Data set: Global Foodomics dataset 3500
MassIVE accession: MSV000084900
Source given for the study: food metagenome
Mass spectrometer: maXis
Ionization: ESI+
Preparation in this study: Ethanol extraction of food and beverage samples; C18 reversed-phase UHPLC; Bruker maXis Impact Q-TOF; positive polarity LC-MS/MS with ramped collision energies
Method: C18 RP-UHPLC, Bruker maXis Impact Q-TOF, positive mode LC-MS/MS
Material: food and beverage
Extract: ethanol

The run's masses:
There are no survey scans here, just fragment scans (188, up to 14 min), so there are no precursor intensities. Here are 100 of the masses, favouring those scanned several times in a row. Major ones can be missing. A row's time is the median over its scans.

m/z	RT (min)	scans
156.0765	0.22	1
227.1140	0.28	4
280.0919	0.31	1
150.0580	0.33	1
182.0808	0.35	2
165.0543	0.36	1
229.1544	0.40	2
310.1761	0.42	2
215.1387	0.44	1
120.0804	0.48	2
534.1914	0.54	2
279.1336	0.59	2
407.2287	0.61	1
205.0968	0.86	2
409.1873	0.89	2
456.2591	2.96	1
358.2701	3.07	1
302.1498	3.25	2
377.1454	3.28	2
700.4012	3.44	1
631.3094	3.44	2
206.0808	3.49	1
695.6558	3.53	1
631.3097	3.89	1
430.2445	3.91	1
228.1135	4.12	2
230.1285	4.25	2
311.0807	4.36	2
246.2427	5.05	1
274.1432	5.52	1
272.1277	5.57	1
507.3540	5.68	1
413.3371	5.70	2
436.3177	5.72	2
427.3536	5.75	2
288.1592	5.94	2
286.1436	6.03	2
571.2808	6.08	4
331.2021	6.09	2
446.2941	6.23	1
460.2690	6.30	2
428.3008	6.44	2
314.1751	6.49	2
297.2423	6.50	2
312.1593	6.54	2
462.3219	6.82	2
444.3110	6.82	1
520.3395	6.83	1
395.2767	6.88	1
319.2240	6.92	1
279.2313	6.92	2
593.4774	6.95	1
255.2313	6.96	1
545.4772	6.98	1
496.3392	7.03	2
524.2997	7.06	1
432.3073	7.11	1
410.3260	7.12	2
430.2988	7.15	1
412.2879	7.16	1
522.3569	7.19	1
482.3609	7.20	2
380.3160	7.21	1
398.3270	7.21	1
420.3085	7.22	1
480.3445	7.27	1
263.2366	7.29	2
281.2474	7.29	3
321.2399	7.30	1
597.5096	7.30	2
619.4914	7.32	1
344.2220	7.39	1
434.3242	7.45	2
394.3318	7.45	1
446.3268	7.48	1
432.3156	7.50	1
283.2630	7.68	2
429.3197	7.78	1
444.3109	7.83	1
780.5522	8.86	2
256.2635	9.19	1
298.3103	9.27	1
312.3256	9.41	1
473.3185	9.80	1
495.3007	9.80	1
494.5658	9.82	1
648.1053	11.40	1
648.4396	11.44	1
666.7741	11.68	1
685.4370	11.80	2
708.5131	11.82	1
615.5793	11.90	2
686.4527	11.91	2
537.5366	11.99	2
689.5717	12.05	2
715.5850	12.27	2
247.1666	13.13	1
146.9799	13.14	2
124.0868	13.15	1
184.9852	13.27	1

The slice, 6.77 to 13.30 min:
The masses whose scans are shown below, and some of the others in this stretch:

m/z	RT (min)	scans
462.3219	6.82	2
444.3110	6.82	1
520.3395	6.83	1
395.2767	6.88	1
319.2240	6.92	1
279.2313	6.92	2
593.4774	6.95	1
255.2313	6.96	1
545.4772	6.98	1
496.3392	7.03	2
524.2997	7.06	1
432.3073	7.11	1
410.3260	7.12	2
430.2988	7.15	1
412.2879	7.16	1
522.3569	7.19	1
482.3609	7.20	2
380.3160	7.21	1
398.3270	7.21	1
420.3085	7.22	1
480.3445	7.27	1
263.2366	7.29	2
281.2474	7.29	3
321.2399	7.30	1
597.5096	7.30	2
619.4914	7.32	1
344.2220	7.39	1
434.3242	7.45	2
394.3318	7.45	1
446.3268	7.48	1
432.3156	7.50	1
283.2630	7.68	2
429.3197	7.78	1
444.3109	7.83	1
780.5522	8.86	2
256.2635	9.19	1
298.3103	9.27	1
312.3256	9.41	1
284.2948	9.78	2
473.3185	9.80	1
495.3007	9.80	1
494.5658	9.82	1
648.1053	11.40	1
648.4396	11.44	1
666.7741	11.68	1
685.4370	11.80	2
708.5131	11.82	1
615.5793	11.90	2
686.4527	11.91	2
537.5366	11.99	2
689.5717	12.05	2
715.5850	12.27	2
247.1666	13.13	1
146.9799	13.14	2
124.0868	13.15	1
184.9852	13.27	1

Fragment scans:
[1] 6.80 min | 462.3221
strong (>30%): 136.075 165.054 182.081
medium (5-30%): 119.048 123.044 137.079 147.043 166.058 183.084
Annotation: The ion is C27H44NO5+. Confidence 1.00. Class: Carboxylic acids and derivatives.
Fragment ions:
- 119.048 C8H7O+
- 123.044 C7H7O2+
- 136.075 C8H10NO+
- 147.043 C9H7O2+
- 165.054 C9H9O3+
- 182.081 C9H12NO3+

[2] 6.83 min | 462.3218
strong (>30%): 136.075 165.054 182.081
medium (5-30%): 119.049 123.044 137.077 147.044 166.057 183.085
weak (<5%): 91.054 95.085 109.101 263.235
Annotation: The ion is C27H44NO5+. Confidence 1.00. Class: Carboxylic acids and derivatives.
Fragment ions:
- 119.049 C8H7O+
- 123.044 C7H7O2+
- 136.075 C8H10NO+
- 147.044 C9H7O2+
- 165.054 C9H9O3+
- 182.081 C9H12NO3+

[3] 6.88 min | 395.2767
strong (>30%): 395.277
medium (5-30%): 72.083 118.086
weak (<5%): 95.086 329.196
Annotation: Best ion formula, uncertain: C23H39O5+. A better scan would help confirm this.

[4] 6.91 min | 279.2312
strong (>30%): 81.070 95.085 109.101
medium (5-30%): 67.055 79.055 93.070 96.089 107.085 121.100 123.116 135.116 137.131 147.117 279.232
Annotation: FA 18:3, C18H30O2, [M+H]+ (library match).
Fragment ions:
- 79.055 C6H7+
- 81.070 C6H9+
- 93.070 C7H9+
- 95.085 C7H11+
- 107.085 C8H11+
- 109.101 C8H13+
- 121.100 C9H13+
- 123.116 C9H15+
- 135.116 C10H15+
- 137.131 C10H17+
- 147.117 C11H15+
- 279.232 C18H31O2+ precursor

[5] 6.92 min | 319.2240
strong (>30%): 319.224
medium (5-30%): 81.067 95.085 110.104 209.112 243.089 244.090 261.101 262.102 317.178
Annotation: The ion is C18H32NaO3+. Another ion of the same compound would help confirm this.

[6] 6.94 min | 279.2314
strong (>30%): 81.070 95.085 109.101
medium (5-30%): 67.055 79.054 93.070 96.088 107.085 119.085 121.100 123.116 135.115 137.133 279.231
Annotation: C18H30O2, seen as [M+H]+: FA 18:3.
Fragment ions:
- 67.055 C5H7+
- 79.054 C6H7+
- 81.070 C6H9+
- 93.070 C7H9+
- 95.085 C7H11+
- 107.085 C8H11+
- 109.101 C8H13+
- 119.085 C9H11+
- 121.100 C9H13+
- 123.116 C9H15+
- 137.133 C10H17+
- 279.231 C18H31O2+ precursor

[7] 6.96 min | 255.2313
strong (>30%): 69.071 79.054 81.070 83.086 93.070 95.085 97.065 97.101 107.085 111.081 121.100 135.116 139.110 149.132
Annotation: The ion is C16H31O2+. Confidence 1.00. Class: Fatty Acyls.
Fragment ions:
- 69.071 C5H9+
- 79.054 C6H7+
- 81.070 C6H9+
- 83.086 C6H11+
- 93.070 C7H9+
- 95.085 C7H11+
- 97.065 C6H9O+
- 97.101 C7H13+
- 107.085 C8H11+
- 111.081 C7H11O+
- 121.100 C9H13+
- 135.116 C10H15+
- 139.110 C9H15O+

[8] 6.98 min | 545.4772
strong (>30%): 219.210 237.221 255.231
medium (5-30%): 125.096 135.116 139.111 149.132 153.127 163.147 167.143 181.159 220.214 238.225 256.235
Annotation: The ion is C32H65O6+. Confidence 0.99. Class: Fatty Acyls.
Fragment ions:
- 125.096 C8H13O+
- 135.116 C10H15+
- 139.111 C9H15O+
- 149.132 C11H17+
- 153.127 C10H17O+
- 163.147 C12H19+
- 167.143 C11H19O+
- 181.159 C12H21O+
- 219.210 C16H27+
- 237.221 C16H29O+
- 255.231 C16H31O2+

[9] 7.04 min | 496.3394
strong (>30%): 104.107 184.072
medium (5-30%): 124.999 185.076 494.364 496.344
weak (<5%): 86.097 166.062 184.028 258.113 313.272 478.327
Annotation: LPC 16:0, C24H50NO7P, [M+H]+; lysophosphatidylcholine by its class-specific fragments.
Fragment ions:
- 104.107 C5H14NO+
- 124.999 C2H6O4P+
- 184.072 C5H15NO4P+
- 313.272 C19H37O3+
- 496.344 C24H51NO7P+ precursor

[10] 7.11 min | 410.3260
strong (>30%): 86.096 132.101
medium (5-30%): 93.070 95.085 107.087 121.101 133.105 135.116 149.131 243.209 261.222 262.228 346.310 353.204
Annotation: Likely formula C24H43NO4 ([M+H]+, ion C24H44NO4+). Confidence 0.94.
Fragment ions:
- 86.096 C5H12N+
- 93.070 C7H9+
- 95.085 C7H11+
- 121.101 C9H13+
- 132.101 C6H14NO2+
- 135.116 C10H15+
- 149.131 C11H17+
- 261.222 C18H29O+
- 346.310 C23H40NO+ (CH2O2 + H2O lost)

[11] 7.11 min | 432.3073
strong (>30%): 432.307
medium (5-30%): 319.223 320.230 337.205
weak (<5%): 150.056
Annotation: Comes out with scan 10, and the two masses fit one molecule, C24H43NO4, as [M+H]+ there and [M+Na]+ here. That would make the ion C24H43NNaO4+.
Fragment ions:
- 319.223 C18H32NaO3+
- 432.307 C24H43NNaO4+ precursor

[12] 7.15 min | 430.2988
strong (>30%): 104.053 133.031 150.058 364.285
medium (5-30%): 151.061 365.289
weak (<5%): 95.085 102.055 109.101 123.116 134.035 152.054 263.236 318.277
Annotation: Likely formula C23H43NO4S ([M+H]+, ion C23H44NO4S+). Confidence 0.99.
Fragment ions:
- 95.085 C7H11+
- 104.053 C4H10NS+
- 109.101 C8H13+
- 133.031 C5H9O2S+
- 150.058 C5H12NO2S+
- 263.236 C18H31O+
- 318.277 C21H36NO+

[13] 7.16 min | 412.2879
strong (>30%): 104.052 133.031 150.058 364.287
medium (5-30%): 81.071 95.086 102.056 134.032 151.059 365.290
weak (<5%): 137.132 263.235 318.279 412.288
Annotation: Comes out with scan 12, and together they fit one molecule, C23H43NO4S, as [M+H]+ there and [M+H-H2O]+ here. The ion is then C23H42NO3S+.
Fragment ions:
- 95.086 C7H11+
- 104.052 C4H10NS+
- 133.031 C5H9O2S+
- 150.058 C5H12NO2S+
- 318.279 C21H36NO+ (C2H6O2S lost)
- 412.288 C23H42NO3S+ precursor

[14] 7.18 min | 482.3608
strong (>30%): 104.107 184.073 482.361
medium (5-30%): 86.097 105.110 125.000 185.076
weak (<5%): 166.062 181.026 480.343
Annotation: Likely the lipid LPC O-16:0 (C24H52NO6P, [M+H]+). Confidence 0.75.
Fragment ions:
- 86.097 C5H12N+
- 104.107 C5H14NO+
- 125.000 C2H6O4P+
- 184.073 C5H15NO4P+
- 482.361 C24H53NO6P+ precursor

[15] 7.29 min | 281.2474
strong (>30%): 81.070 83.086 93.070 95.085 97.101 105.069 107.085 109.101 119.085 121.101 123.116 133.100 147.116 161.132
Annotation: The ion is C18H33O2+. Confidence 1.00. Class: Fatty Acyls.
Fragment ions:
- 81.070 C6H9+
- 83.086 C6H11+
- 93.070 C7H9+
- 95.085 C7H11+
- 97.101 C7H13+
- 105.069 C8H9+
- 107.085 C8H11+
- 109.101 C8H13+
- 119.085 C9H11+
- 121.101 C9H13+
- 123.116 C9H15+
- 133.100 C10H13+
- 147.116 C11H15+

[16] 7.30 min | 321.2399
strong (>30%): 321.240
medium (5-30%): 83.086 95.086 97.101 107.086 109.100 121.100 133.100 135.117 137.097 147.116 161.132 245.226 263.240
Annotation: Best ion formula, uncertain: C18H34NaO3+. Another ion of the same compound would help confirm this. Confidence 0.77.
Fragment ions:
- 83.086 C6H11+
- 95.086 C7H11+
- 97.101 C7H13+
- 107.086 C8H11+
- 109.100 C8H13+
- 121.100 C9H13+
- 133.100 C10H13+
- 135.117 C10H15+
- 147.116 C11H15+
- 161.132 C12H17+
- 245.226 C18H29+
- 321.240 C18H34NaO3+ precursor

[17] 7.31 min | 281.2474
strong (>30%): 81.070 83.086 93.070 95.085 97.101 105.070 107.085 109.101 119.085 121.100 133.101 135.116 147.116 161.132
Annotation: The ion is C18H33O2+. Confidence 1.00.
Fragment ions:
- 81.070 C6H9+
- 83.086 C6H11+
- 93.070 C7H9+
- 95.085 C7H11+
- 97.101 C7H13+
- 105.070 C8H9+
- 107.085 C8H11+
- 109.101 C8H13+
- 119.085 C9H11+
- 121.100 C9H13+
- 133.101 C10H13+
- 135.116 C10H15+
- 147.116 C11H15+

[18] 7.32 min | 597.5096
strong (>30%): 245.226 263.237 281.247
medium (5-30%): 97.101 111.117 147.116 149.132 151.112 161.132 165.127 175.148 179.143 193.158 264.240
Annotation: The ion is C36H69O6+. Confidence 0.99. Class: Fatty Acyls.
Fragment ions:
- 97.101 C7H13+
- 111.117 C8H15+
- 147.116 C11H15+
- 149.132 C11H17+
- 151.112 C10H15O+
- 161.132 C12H17+
- 165.127 C11H17O+
- 175.148 C13H19+
- 179.143 C12H19O+
- 193.158 C13H21O+
- 245.226 C18H29+
- 263.237 C18H31O+
- 281.247 C18H33O2+

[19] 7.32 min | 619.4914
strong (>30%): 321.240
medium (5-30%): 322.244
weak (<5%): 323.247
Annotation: Best ion formula, uncertain: C36H68NaO6+. Confidence 0.82.

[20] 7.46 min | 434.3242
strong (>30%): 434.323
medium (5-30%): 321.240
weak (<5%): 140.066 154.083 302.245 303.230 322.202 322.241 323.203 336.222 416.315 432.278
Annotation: Likely formula C24H45NO4 ([M+Na]+, ion C24H45NNaO4+). Confidence 0.96. Class: Carboxylic acids and derivatives.
Fragment ions:
- 154.083 C6H13NNaO2+
- 302.245 C18H33NNaO+
- 303.230 C18H32NaO2+
- 321.240 C18H34NaO3+
- 434.323 C24H45NNaO4+ precursor

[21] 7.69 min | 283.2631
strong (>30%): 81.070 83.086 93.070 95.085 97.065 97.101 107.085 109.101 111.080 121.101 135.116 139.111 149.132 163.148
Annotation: The ion is C18H35O2+. Confidence 1.00. Class: Fatty Acyls.
Fragment ions:
- 81.070 C6H9+
- 83.086 C6H11+
- 93.070 C7H9+
- 95.085 C7H11+
- 97.065 C6H9O+
- 97.101 C7H13+
- 107.085 C8H11+
- 109.101 C8H13+
- 111.080 C7H11O+
- 121.101 C9H13+
- 135.116 C10H15+
- 139.111 C9H15O+
- 149.132 C11H17+

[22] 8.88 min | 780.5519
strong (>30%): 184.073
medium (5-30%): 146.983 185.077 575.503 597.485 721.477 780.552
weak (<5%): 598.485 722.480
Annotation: Best ion formula, uncertain: C42H80NNaO8P+. Confidence 0.62.
Fragment ions:
- 575.503 C37H67O4+
- 721.477 C39H71NaO8P+ (C3H9N lost)
- 780.552 C42H80NNaO8P+ precursor

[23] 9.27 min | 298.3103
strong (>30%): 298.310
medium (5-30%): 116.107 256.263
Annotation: Likely formula C19H39NO ([M+H]+, ion C19H40NO+). Confidence 0.93.
Fragment ions:
- 116.107 C6H14NO+
- 256.263 C16H34NO+ (C3H6 lost)
- 298.310 C19H40NO+ precursor

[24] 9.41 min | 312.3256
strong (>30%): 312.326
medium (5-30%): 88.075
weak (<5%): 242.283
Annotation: Likely formula C20H41NO ([M+H]+, ion C20H42NO+). Confidence 0.99.
Ranked candidates for C20H41NO [M+H]+:
- N-hexadecylbutanamide, CCCCCCCCCCCCCCCCNC(=O)CCC, p=0.21
- N-hexadecyl-2-methylpropanamide, CCCCCCCCCCCCCCCCNC(=O)C(C)C, p=0.03
- other, p=0.76
Fragment ions:
- 88.075 C4H10NO+
- 242.283 C16H36N+ (C4H6O lost)
- 312.326 C20H42NO+ precursor

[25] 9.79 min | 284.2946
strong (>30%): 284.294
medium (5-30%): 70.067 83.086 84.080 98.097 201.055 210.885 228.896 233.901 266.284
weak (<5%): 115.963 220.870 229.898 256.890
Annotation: Likely formula C18H37NO ([M+H]+, ion C18H38NO+).

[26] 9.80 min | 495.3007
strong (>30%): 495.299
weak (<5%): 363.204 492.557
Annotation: Best ion formula, uncertain: C33H39N2O2+. A better scan would help confirm this.

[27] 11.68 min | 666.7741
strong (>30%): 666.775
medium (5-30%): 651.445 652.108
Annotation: Likely inorganic or metal-containing ion. A better scan would help confirm this. Confidence 0.64.

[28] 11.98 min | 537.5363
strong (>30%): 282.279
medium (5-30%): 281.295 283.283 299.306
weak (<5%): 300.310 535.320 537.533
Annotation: Tentatively N-[2-(hexadecanoylamino)ethyl]hexadecanamide, CCCCCCCCCCCCCCCC(=O)NCCNC(=O)CCCCCCCCCCCCCCC or a related isomer (C34H68N2O2, [M+H]+). Confidence 0.68.
Fragment ions:
- 281.295 C18H37N2+
- 282.279 C18H36NO+
- 299.306 C18H39N2O+
- 537.533 C34H69N2O2+ precursor

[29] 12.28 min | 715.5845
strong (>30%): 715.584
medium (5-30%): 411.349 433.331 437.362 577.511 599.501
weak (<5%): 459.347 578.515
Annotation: The ion is C43H80NaO6+.

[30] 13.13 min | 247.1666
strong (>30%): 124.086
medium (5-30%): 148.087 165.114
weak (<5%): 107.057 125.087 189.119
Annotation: Best ion formula, uncertain: C12H19N6+. Confidence 0.74.
Fragment ions:
- 124.086 C6H10N3+
- 148.087 C8H10N3+ (C4H9N3 lost)

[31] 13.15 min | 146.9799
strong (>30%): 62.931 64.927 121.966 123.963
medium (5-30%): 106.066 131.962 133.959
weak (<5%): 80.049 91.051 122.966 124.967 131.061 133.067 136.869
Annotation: Likely inorganic or metal-containing ion. Confidence 0.80.

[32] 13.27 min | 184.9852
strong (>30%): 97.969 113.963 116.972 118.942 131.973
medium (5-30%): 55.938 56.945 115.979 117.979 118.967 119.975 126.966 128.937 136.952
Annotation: Likely inorganic or metal-containing ion. A better scan would help confirm this. Confidence 0.78.

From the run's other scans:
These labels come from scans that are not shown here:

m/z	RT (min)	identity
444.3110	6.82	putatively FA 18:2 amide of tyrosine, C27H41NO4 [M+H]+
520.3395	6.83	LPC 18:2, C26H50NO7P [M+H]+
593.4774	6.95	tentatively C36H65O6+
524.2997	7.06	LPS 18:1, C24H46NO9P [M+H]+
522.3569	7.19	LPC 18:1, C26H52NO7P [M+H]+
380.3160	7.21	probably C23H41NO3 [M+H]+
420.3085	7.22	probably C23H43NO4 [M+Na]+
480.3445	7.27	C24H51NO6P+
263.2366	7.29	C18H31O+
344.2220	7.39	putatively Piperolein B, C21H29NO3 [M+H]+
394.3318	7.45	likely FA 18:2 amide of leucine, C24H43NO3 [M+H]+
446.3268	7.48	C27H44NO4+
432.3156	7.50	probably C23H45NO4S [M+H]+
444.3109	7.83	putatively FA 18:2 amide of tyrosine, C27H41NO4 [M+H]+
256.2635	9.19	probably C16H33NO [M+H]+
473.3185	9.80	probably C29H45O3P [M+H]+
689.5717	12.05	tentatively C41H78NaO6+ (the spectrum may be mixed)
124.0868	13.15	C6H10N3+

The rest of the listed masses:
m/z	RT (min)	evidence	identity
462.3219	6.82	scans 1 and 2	C27H44NO5+
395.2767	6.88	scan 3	tentatively C23H39O5+
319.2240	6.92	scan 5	probably C18H32NaO3+
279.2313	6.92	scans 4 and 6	putatively FA 18:3, C18H30O2 [M+H]+
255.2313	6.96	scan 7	C16H31O2+
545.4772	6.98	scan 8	C32H65O6+
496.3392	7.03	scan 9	LPC 16:0, C24H50NO7P [M+H]+
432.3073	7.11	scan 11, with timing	probably [M+Na]+ of the molecule that gives 410.3260 (C24H43NO4)
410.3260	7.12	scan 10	probably C24H43NO4 [M+H]+
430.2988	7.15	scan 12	probably C23H43NO4S [M+H]+
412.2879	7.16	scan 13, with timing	probably [M+H-H2O]+ of the molecule that gives 430.2988 (C23H43NO4S)
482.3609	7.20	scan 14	likely LPC O-16:0, C24H52NO6P [M+H]+
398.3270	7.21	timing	probably [M+H]+ of the molecule that gives 420.3085 (C23H43NO4)
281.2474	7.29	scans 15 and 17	C18H33O2+
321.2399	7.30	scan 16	tentatively C18H34NaO3+
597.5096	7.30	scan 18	C36H69O6+
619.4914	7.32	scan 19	tentatively C36H68NaO6+
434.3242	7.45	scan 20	probably C24H45NO4 [M+Na]+
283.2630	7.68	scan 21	C18H35O2+
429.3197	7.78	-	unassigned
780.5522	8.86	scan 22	tentatively C42H80NNaO8P+
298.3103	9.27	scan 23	probably C19H39NO [M+H]+
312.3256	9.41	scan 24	probably C20H41NO [M+H]+
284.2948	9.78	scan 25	probably C18H37NO [M+H]+
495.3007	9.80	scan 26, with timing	tentatively C33H39N2O2+, though it may just be [M+Na]+ of the molecule that gives 473.3185 (C29H45O3P)
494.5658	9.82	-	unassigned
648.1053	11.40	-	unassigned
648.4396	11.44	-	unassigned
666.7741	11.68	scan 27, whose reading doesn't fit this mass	unassigned
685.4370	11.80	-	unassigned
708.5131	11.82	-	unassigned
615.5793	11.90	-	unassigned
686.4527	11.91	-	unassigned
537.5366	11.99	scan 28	tentatively N-[2-(hexadecanoylamino)ethyl]hexadecanamide or an isomer, C34H68N2O2 [M+H]+, usually a lab contaminant
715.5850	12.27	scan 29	probably C43H80NaO6+
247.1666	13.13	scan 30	tentatively C12H19N6+
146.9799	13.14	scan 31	probably an inorganic or metal-containing ion
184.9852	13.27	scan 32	probably an inorganic or metal-containing ion

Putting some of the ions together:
- At 7.12 min, 2 masses probably come from one molecule, C24H43NO4: 410.3260 [M+H]+ and 432.3073 [M+Na]+.
- At 7.15 min, 2 masses probably come from one molecule, C23H43NO4S: 430.2988 [M+H]+ and 412.2879 [M+H-H2O]+.
- At 7.22 min, 2 masses probably come from one molecule, C23H43NO4: 420.3085 [M+Na]+ and 398.3270 [M+H]+.